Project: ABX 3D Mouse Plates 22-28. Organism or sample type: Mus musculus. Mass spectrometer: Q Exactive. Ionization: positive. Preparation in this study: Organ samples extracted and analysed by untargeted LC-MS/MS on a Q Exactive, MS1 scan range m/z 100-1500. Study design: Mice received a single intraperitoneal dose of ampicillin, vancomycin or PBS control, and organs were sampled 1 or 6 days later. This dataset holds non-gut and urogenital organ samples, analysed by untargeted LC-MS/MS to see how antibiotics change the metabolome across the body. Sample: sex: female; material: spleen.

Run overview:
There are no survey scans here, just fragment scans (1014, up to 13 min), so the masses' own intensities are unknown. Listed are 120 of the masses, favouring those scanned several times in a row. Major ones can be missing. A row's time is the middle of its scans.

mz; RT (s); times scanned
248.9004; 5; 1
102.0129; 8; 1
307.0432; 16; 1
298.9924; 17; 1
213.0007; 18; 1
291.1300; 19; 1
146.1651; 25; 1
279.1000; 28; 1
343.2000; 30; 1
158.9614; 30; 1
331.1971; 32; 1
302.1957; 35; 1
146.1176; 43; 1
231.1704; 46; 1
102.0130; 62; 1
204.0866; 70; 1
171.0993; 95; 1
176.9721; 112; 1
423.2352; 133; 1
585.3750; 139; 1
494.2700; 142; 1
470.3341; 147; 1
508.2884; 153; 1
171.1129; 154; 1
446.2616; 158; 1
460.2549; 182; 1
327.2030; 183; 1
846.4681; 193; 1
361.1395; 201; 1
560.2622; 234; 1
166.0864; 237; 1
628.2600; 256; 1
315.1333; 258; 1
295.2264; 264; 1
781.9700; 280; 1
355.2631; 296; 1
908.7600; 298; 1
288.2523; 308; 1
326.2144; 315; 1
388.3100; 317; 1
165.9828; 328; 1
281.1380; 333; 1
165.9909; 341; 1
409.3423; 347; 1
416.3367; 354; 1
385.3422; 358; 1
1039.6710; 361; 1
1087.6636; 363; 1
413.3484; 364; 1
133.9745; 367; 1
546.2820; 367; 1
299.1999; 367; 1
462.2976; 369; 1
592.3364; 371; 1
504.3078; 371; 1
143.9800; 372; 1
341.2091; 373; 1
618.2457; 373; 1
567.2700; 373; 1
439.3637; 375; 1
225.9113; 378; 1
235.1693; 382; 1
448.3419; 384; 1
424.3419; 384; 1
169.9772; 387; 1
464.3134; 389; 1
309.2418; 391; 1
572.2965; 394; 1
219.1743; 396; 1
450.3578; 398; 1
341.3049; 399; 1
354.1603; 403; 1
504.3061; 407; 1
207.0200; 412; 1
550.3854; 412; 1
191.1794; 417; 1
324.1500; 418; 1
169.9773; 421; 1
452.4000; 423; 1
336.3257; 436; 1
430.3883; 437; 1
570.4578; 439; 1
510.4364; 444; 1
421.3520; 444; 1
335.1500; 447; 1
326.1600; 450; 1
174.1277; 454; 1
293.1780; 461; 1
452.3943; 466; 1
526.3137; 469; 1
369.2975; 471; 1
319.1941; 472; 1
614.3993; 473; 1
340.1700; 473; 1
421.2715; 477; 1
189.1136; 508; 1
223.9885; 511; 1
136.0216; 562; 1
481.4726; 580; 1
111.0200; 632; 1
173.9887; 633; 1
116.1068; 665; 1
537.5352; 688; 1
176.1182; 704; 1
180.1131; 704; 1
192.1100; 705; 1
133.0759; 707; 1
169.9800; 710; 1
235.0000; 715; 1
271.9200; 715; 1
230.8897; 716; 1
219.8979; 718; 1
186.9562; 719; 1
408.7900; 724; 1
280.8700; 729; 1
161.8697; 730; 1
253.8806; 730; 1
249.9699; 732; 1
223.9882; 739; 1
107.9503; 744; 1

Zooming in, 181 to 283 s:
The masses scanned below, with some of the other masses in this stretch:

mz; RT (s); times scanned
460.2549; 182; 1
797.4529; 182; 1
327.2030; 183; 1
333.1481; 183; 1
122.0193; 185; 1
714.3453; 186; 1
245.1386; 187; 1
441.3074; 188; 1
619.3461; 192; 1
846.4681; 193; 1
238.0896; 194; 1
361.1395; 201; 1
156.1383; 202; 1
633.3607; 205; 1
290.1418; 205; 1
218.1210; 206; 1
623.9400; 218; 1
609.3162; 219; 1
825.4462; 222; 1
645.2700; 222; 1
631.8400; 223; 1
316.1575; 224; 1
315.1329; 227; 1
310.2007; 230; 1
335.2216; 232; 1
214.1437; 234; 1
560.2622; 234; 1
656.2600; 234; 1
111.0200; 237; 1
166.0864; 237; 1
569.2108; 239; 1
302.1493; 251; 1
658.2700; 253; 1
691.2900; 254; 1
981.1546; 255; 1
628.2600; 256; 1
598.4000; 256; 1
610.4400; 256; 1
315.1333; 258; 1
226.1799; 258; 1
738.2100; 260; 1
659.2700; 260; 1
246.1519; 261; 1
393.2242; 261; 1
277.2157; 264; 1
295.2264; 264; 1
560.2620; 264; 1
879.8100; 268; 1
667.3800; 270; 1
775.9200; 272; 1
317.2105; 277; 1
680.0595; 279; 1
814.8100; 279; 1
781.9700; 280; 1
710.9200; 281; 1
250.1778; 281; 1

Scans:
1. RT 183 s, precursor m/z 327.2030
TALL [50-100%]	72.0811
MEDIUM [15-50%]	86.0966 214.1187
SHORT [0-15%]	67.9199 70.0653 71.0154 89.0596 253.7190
Ion formula C15H27N4O4+; adduct and structure open.
Annotated peaks:
m/z 70.0653 C4H8N+
m/z 72.0811 C4H10N+
m/z 86.0966 C5H12N+
m/z 214.1187 C9H16N3O3+

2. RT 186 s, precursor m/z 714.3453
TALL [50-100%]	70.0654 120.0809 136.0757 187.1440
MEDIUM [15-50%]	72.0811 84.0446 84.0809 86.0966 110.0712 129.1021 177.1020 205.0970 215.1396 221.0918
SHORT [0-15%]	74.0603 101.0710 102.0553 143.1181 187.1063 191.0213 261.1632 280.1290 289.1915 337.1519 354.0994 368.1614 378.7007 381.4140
C34H48N7O10+; most likely C34H47N7O10 as [M+H]+. No structure assigned.
Annotated peaks:
m/z 70.0654 C4H8N+
m/z 72.0811 C4H10N+
m/z 74.0603 C3H8NO+
m/z 84.0446 C4H6NO+
m/z 84.0809 C5H10N+
m/z 86.0966 C5H12N+
m/z 101.0710 C4H9N2O+
m/z 102.0553 C4H8NO2+
m/z 110.0712 C5H8N3+
m/z 120.0809 C8H10N+
m/z 129.1021 C6H13N2O+
m/z 136.0757 C8H10NO+
m/z 143.1181 C7H15N2O+
m/z 177.1020 C10H13N2O+
m/z 187.1440 C9H19N2O2+
m/z 205.0970 C11H13N2O2+
m/z 215.1396 C10H19N2O3+
m/z 221.0918 C11H13N2O3+
m/z 280.1290 C13H18N3O4+
m/z 289.1915 C17H25N2O2+
Chance of each structure for C34H47N7O10 [M+H]+:
CC(C)CC(NC(=O)C(N)C(C)O)C(=O)NC(Cc1ccc(O)cc1)C(=O)NCC(=O)NC(Cc1ccccc1)C(=O)NC(CC(N)=O)C(=O)O (in silico): 17%
other: 83%

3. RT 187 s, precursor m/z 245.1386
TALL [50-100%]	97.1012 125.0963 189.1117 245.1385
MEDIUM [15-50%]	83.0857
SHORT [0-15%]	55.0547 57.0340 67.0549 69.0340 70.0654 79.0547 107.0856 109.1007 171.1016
Losses from the precursor: C6H10O5 to 83.0857. Low-mass fragments fit 171.1016 C9H15O3+, 125.0963 C8H13O+, 109.1007 C8H13+, 107.0856 C8H11+, 97.1012 C7H13+, 83.0857 C6H11+, 79.0547 C6H7+, 70.0654 C4H8N+, 69.0340 C4H5O+, 57.0340 C3H5O+, 55.0547 C4H7+.

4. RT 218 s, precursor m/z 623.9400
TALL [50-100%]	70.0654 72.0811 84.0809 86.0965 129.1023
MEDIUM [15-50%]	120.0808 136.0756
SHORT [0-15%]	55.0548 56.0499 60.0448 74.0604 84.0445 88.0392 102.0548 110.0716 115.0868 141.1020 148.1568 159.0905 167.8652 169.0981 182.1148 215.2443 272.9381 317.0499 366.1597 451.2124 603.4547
Low-mass fragments fit 136.0756 C8H10NO+, 129.1023 C6H13N2O+, 120.0808 C8H10N+, 110.0716 C5H8N3+, 102.0548 C4H8NO2+, 88.0392 C3H6NO2+, 86.0965 C5H12N+, 84.0809 C5H10N+, 84.0445 C4H6NO+, 72.0811 C4H10N+, 70.0654 C4H8N+, 60.0448 C2H6NO+, 56.0499 C3H6N+.

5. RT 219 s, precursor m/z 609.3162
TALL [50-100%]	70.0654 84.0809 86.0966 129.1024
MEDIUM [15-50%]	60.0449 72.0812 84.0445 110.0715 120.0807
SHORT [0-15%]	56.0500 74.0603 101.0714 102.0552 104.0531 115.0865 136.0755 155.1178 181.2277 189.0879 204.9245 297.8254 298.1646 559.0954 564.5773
Low-mass fragments fit 136.0755 C8H10NO+, 129.1024 C6H13N2O+, 120.0807 C8H10N+, 115.0865 C5H11N2O+, 110.0715 C5H8N3+, 102.0552 C4H8NO2+, 86.0966 C5H12N+, 84.0809 C5H10N+, 84.0445 C4H6NO+, 74.0603 C3H8NO+, 72.0812 C4H10N+, 70.0654 C4H8N+, 60.0449 C2H6NO+, 56.0500 C3H6N+. Candidate ion formulas, none certain: C34H45N2O8+, score 0.16.

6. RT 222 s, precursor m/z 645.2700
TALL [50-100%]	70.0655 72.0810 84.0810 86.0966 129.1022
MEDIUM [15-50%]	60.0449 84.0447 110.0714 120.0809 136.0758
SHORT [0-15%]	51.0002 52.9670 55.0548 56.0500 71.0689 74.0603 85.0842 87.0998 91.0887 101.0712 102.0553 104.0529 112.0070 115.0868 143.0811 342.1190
Low-mass fragments fit 143.0811 C6H11N2O2+, 136.0758 C8H10NO+, 129.1022 C6H13N2O+, 120.0809 C8H10N+, 115.0868 C5H11N2O+, 110.0714 C5H8N3+, 101.0712 C4H9N2O+, 86.0966 C5H12N+, 84.0810 C5H10N+, 84.0447 C4H6NO+, 74.0603 C3H8NO+, 72.0810 C4H10N+, 70.0655 C4H8N+, 60.0449 C2H6NO+, 56.0500 C3H6N+, 55.0548 C4H7+. Candidate ion formulas, none certain: C38H37N4O6+, score 0.09.

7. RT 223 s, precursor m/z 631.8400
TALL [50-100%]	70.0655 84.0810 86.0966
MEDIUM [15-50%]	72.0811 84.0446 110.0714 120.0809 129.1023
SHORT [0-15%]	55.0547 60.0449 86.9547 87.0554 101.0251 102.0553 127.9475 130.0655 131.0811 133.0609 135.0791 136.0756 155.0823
Low-mass fragments fit 136.0756 C8H10NO+, 130.0655 C9H8N+, 129.1023 C6H13N2O+, 120.0809 C8H10N+, 110.0714 C5H8N3+, 86.0966 C5H12N+, 84.0810 C5H10N+, 84.0446 C4H6NO+, 72.0811 C4H10N+, 70.0655 C4H8N+, 60.0449 C2H6NO+, 55.0547 C4H7+.

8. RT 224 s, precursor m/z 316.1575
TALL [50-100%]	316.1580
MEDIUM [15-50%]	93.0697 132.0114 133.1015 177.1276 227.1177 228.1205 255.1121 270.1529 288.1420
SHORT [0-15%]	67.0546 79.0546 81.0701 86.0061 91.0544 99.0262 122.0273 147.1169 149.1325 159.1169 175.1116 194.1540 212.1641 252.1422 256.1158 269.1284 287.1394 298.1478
C15H26NO4S+; most likely C15H25NO4S as [M+H]+. No structure assigned. Likely class: Carboxylic acids and derivatives. This scan alone may not settle the call.
Annotated peaks:
m/z 67.0546 C5H7+
m/z 79.0546 C6H7+
m/z 81.0701 C6H9+
m/z 86.0061 C3H4NS+
m/z 91.0544 C7H7+
m/z 93.0697 C7H9+
m/z 99.0262 C5H7S+
m/z 122.0273 C3H8NO2S+
m/z 132.0114 C4H6NO2S+
m/z 133.1015 C10H13+
m/z 147.1169 C11H15+
m/z 149.1325 C11H17+
m/z 159.1169 C12H15+
m/z 175.1116 C12H15O+
m/z 177.1276 C12H17O+
m/z 194.1540 C12H20NO+
m/z 212.1641 C12H22NO2+
m/z 252.1422 C14H22NOS+ (loss of CH2O2 + H2O)
m/z 270.1529 C14H24NO2S+ (loss of CH2O2)
m/z 298.1478 C15H24NO3S+ (loss of H2O)
m/z 316.1580 C15H26NO4S+ precursor

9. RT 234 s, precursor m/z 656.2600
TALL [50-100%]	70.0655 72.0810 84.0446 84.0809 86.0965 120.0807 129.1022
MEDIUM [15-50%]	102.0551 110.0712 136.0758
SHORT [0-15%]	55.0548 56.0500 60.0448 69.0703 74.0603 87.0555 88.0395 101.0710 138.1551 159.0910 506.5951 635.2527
Low-mass fragments fit 136.0758 C8H10NO+, 129.1022 C6H13N2O+, 120.0807 C8H10N+, 110.0712 C5H8N3+, 102.0551 C4H8NO2+, 86.0965 C5H12N+, 84.0809 C5H10N+, 84.0446 C4H6NO+, 72.0810 C4H10N+, 70.0655 C4H8N+, 60.0448 C2H6NO+, 56.0500 C3H6N+. Candidate ion formulas, none certain: C36H38N3O9+, score 0.19.

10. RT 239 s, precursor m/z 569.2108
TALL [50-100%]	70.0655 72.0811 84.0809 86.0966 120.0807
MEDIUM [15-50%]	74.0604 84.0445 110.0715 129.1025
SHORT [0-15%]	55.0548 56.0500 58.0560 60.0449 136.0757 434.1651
Low-mass fragments fit 136.0757 C8H10NO+, 129.1025 C6H13N2O+, 120.0807 C8H10N+, 110.0715 C5H8N3+, 86.0966 C5H12N+, 84.0809 C5H10N+, 84.0445 C4H6NO+, 74.0604 C3H8NO+, 72.0811 C4H10N+, 70.0655 C4H8N+, 60.0449 C2H6NO+, 56.0500 C3H6N+, 55.0548 C4H7+.

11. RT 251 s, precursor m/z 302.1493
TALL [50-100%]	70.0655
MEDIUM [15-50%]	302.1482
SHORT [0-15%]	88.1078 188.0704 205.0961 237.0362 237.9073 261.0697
[M+H]+ of C16H19N3O3; probably prolyltryptophan, O=C(O)C(Cc1c[nH]c2ccccc12)NC(=O)C1CCCN1 or a near isomer.
Annotated peaks:
m/z 70.0655 C4H8N+
m/z 188.0704 C11H10NO2+
m/z 302.1482 C16H20N3O3+ precursor

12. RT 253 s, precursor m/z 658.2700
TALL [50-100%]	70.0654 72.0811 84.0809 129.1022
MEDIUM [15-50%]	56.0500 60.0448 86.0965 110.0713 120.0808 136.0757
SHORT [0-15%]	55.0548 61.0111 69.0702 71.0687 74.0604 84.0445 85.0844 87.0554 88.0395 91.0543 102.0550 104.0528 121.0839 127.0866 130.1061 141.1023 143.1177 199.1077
Low-mass fragments fit 143.1177 C7H15N2O+, 141.1023 C7H13N2O+, 136.0757 C8H10NO+, 129.1022 C6H13N2O+, 120.0808 C8H10N+, 110.0713 C5H8N3+, 91.0543 C7H7+, 87.0554 C3H7N2O+, 86.0965 C5H12N+, 84.0809 C5H10N+, 84.0445 C4H6NO+, 74.0604 C3H8NO+, 72.0811 C4H10N+, 70.0654 C4H8N+, 69.0702 C5H9+, 60.0448 C2H6NO+, 56.0500 C3H6N+, 55.0548 C4H7+.

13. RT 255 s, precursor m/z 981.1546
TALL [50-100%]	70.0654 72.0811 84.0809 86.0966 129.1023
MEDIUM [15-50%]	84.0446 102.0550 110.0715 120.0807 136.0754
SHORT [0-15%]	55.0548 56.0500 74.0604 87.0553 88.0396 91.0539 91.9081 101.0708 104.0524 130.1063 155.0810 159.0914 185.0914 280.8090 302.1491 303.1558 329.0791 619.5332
Low-mass fragments fit 159.0914 C10H11N2+, 136.0754 C8H10NO+, 129.1023 C6H13N2O+, 120.0807 C8H10N+, 110.0715 C5H8N3+, 102.0550 C4H8NO2+, 101.0708 C4H9N2O+, 91.0539 C7H7+, 86.0966 C5H12N+, 84.0809 C5H10N+, 84.0446 C4H6NO+, 74.0604 C3H8NO+, 72.0811 C4H10N+, 70.0654 C4H8N+, 56.0500 C3H6N+.

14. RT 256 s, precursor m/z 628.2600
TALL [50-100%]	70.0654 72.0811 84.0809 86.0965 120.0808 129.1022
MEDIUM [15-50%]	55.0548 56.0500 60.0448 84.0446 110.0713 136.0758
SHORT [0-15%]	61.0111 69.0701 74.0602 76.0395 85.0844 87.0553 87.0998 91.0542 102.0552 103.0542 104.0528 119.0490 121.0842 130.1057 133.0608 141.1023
Low-mass fragments fit 141.1023 C7H13N2O+, 136.0758 C8H10NO+, 129.1022 C6H13N2O+, 120.0808 C8H10N+, 110.0713 C5H8N3+, 91.0542 C7H7+, 87.0553 C3H7N2O+, 86.0965 C5H12N+, 84.0809 C5H10N+, 84.0446 C4H6NO+, 76.0395 C2H6NO2+, 74.0602 C3H8NO+, 72.0811 C4H10N+, 70.0654 C4H8N+, 69.0701 C5H9+, 60.0448 C2H6NO+, 56.0500 C3H6N+, 55.0548 C4H7+.

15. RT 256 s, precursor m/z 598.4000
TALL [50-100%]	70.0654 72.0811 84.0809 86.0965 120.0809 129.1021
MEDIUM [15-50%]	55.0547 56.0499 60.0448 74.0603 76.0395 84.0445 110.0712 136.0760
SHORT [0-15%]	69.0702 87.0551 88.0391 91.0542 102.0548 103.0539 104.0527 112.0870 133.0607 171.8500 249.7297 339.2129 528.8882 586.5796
Low-mass fragments fit 136.0760 C8H10NO+, 129.1021 C6H13N2O+, 120.0809 C8H10N+, 110.0712 C5H8N3+, 102.0548 C4H8NO2+, 91.0542 C7H7+, 87.0551 C3H7N2O+, 86.0965 C5H12N+, 84.0809 C5H10N+, 84.0445 C4H6NO+, 76.0395 C2H6NO2+, 74.0603 C3H8NO+, 72.0811 C4H10N+, 70.0654 C4H8N+, 60.0448 C2H6NO+, 56.0499 C3H6N+, 55.0547 C4H7+.

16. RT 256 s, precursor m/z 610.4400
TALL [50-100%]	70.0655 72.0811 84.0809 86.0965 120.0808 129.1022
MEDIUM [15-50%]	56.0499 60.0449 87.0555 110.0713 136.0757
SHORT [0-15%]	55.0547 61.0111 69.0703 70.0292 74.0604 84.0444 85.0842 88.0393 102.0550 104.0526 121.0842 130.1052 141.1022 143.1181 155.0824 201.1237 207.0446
Low-mass fragments fit 143.1181 C7H15N2O+, 136.0757 C8H10NO+, 129.1022 C6H13N2O+, 120.0808 C8H10N+, 110.0713 C5H8N3+, 87.0555 C3H7N2O+, 86.0965 C5H12N+, 84.0809 C5H10N+, 84.0444 C4H6NO+, 72.0811 C4H10N+, 70.0655 C4H8N+, 69.0703 C5H9+, 60.0449 C2H6NO+, 56.0499 C3H6N+, 55.0547 C4H7+.

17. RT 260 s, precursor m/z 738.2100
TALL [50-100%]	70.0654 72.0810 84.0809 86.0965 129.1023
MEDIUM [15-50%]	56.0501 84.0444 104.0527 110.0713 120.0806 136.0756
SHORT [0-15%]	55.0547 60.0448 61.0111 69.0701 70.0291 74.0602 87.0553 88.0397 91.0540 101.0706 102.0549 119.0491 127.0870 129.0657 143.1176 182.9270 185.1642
Low-mass fragments fit 136.0756 C8H10NO+, 129.1023 C6H13N2O+, 120.0806 C8H10N+, 110.0713 C5H8N3+, 102.0549 C4H8NO2+, 101.0706 C4H9N2O+, 91.0540 C7H7+, 87.0553 C3H7N2O+, 86.0965 C5H12N+, 84.0809 C5H10N+, 84.0444 C4H6NO+, 74.0602 C3H8NO+, 72.0810 C4H10N+, 70.0654 C4H8N+, 60.0448 C2H6NO+, 56.0501 C3H6N+, 55.0547 C4H7+.

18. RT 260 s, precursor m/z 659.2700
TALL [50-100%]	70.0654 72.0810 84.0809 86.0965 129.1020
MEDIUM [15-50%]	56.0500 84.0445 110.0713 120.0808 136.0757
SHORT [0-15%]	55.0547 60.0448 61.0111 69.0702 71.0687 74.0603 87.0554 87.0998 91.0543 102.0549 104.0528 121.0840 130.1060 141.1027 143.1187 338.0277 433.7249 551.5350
Best ion formula, uncertain: C27H43N6O11S+. This spectrum alone may not be enough to confirm it.
Annotated peaks:
m/z 55.0547 C4H7+
m/z 56.0500 C3H6N+
m/z 60.0448 C2H6NO+
m/z 61.0111 C2H5S+
m/z 69.0702 C5H9+
m/z 70.0654 C4H8N+
m/z 72.0810 C4H10N+
m/z 74.0603 C3H8NO+
m/z 84.0445 C4H6NO+
m/z 84.0809 C5H10N+
m/z 86.0965 C5H12N+
m/z 87.0554 C3H7N2O+
m/z 91.0543 C7H7+
m/z 102.0549 C4H8NO2+
m/z 104.0528 C4H10NS+
m/z 110.0713 C5H8N3+
m/z 120.0808 C8H10N+
m/z 129.1020 C6H13N2O+
m/z 136.0757 C8H10NO+
m/z 143.1187 C7H15N2O+

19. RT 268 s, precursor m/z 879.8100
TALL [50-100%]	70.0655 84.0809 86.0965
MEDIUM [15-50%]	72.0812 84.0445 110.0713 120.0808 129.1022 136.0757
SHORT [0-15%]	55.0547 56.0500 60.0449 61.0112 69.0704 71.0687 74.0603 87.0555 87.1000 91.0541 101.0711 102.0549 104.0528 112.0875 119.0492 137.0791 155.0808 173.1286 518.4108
Low-mass fragments fit 136.0757 C8H10NO+, 129.1022 C6H13N2O+, 120.0808 C8H10N+, 110.0713 C5H8N3+, 102.0549 C4H8NO2+, 101.0711 C4H9N2O+, 87.0555 C3H7N2O+, 86.0965 C5H12N+, 84.0809 C5H10N+, 84.0445 C4H6NO+, 74.0603 C3H8NO+, 72.0812 C4H10N+, 70.0655 C4H8N+, 56.0500 C3H6N+.

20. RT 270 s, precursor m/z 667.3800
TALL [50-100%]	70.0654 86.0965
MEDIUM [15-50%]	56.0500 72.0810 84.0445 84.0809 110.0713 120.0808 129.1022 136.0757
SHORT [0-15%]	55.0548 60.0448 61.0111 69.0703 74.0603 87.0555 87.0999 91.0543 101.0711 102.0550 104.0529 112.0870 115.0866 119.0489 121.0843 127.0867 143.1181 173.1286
Low-mass fragments fit 136.0757 C8H10NO+, 129.1022 C6H13N2O+, 120.0808 C8H10N+, 115.0866 C5H11N2O+, 110.0713 C5H8N3+, 102.0550 C4H8NO2+, 101.0711 C4H9N2O+, 91.0543 C7H7+, 86.0965 C5H12N+, 84.0809 C5H10N+, 84.0445 C4H6NO+, 74.0603 C3H8NO+, 72.0810 C4H10N+, 70.0654 C4H8N+, 60.0448 C2H6NO+, 56.0500 C3H6N+, 55.0548 C4H7+. Candidate ion formulas, none certain: C34H55N2O11+, score 0.27.

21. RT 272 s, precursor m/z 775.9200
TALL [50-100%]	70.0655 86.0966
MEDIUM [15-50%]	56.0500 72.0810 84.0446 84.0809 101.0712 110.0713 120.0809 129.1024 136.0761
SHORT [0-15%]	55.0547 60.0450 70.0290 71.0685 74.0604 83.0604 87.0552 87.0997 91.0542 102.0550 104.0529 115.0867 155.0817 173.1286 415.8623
Low-mass fragments fit 136.0761 C8H10NO+, 129.1024 C6H13N2O+, 120.0809 C8H10N+, 110.0713 C5H8N3+, 102.0550 C4H8NO2+, 101.0712 C4H9N2O+, 86.0966 C5H12N+, 84.0809 C5H10N+, 84.0446 C4H6NO+, 74.0604 C3H8NO+, 72.0810 C4H10N+, 70.0655 C4H8N+, 56.0500 C3H6N+, 55.0547 C4H7+.

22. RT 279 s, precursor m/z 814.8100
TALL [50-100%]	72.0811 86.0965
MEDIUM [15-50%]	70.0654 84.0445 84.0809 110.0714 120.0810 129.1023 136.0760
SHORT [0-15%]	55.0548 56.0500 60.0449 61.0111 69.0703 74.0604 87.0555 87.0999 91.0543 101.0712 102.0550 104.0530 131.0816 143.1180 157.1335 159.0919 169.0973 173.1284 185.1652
Low-mass fragments fit 159.0919 C10H11N2+, 143.1180 C7H15N2O+, 136.0760 C8H10NO+, 129.1023 C6H13N2O+, 120.0810 C8H10N+, 110.0714 C5H8N3+, 102.0550 C4H8NO2+, 101.0712 C4H9N2O+, 86.0965 C5H12N+, 84.0809 C5H10N+, 84.0445 C4H6NO+, 74.0604 C3H8NO+, 72.0811 C4H10N+, 70.0654 C4H8N+, 60.0449 C2H6NO+, 56.0500 C3H6N+, 55.0548 C4H7+.

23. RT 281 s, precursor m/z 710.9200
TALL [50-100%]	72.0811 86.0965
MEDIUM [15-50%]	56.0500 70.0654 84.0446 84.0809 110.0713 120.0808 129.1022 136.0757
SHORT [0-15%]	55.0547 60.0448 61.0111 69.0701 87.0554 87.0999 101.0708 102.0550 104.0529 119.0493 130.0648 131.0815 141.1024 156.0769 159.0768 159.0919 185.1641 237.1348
Low-mass fragments fit 159.0919 C10H11N2+, 136.0757 C8H10NO+, 131.0815 C5H11N2O2+, 129.1022 C6H13N2O+, 120.0808 C8H10N+, 110.0713 C5H8N3+, 102.0550 C4H8NO2+, 87.0554 C3H7N2O+, 86.0965 C5H12N+, 84.0809 C5H10N+, 84.0446 C4H6NO+, 72.0811 C4H10N+, 70.0654 C4H8N+, 69.0701 C5H9+, 60.0448 C2H6NO+, 56.0500 C3H6N+, 55.0547 C4H7+.

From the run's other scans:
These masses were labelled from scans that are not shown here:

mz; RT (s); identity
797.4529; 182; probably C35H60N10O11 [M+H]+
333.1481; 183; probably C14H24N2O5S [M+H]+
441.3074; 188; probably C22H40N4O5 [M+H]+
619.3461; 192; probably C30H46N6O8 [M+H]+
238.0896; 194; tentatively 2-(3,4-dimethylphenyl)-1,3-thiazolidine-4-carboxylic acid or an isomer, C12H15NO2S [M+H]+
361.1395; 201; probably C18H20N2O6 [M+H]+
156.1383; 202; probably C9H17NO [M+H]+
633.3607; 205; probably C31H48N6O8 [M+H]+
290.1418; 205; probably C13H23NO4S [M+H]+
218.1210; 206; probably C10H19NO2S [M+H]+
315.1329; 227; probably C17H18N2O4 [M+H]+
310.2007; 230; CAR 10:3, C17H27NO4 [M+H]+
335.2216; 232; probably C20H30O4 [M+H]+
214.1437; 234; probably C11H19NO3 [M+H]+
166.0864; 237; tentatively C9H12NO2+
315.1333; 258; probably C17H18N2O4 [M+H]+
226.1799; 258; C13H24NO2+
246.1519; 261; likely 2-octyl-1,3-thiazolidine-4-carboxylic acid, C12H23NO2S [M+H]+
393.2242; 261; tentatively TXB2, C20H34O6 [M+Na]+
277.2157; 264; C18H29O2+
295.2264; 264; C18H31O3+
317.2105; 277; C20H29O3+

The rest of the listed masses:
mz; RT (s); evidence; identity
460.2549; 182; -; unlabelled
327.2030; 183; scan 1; C15H27N4O4+
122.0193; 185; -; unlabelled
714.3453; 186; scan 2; probably C34H47N7O10 [M+H]+
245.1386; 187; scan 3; unlabelled
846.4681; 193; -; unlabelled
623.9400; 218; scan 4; unlabelled
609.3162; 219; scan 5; unlabelled
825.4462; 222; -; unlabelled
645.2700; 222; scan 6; unlabelled
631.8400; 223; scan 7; unlabelled
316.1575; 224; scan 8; probably C15H25NO4S [M+H]+
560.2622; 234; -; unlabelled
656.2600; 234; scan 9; unlabelled
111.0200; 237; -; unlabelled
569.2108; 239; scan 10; unlabelled
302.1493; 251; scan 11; likely prolyltryptophan or an isomer, C16H19N3O3 [M+H]+
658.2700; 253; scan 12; unlabelled
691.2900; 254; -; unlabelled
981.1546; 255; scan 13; unlabelled
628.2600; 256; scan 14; unlabelled
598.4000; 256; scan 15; unlabelled
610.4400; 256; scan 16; unlabelled
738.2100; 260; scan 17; unlabelled
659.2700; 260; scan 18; tentatively C27H43N6O11S+
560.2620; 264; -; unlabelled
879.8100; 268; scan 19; unlabelled
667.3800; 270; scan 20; unlabelled
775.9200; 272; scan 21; unlabelled
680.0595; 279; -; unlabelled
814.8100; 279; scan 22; unlabelled
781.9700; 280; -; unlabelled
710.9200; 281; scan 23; unlabelled
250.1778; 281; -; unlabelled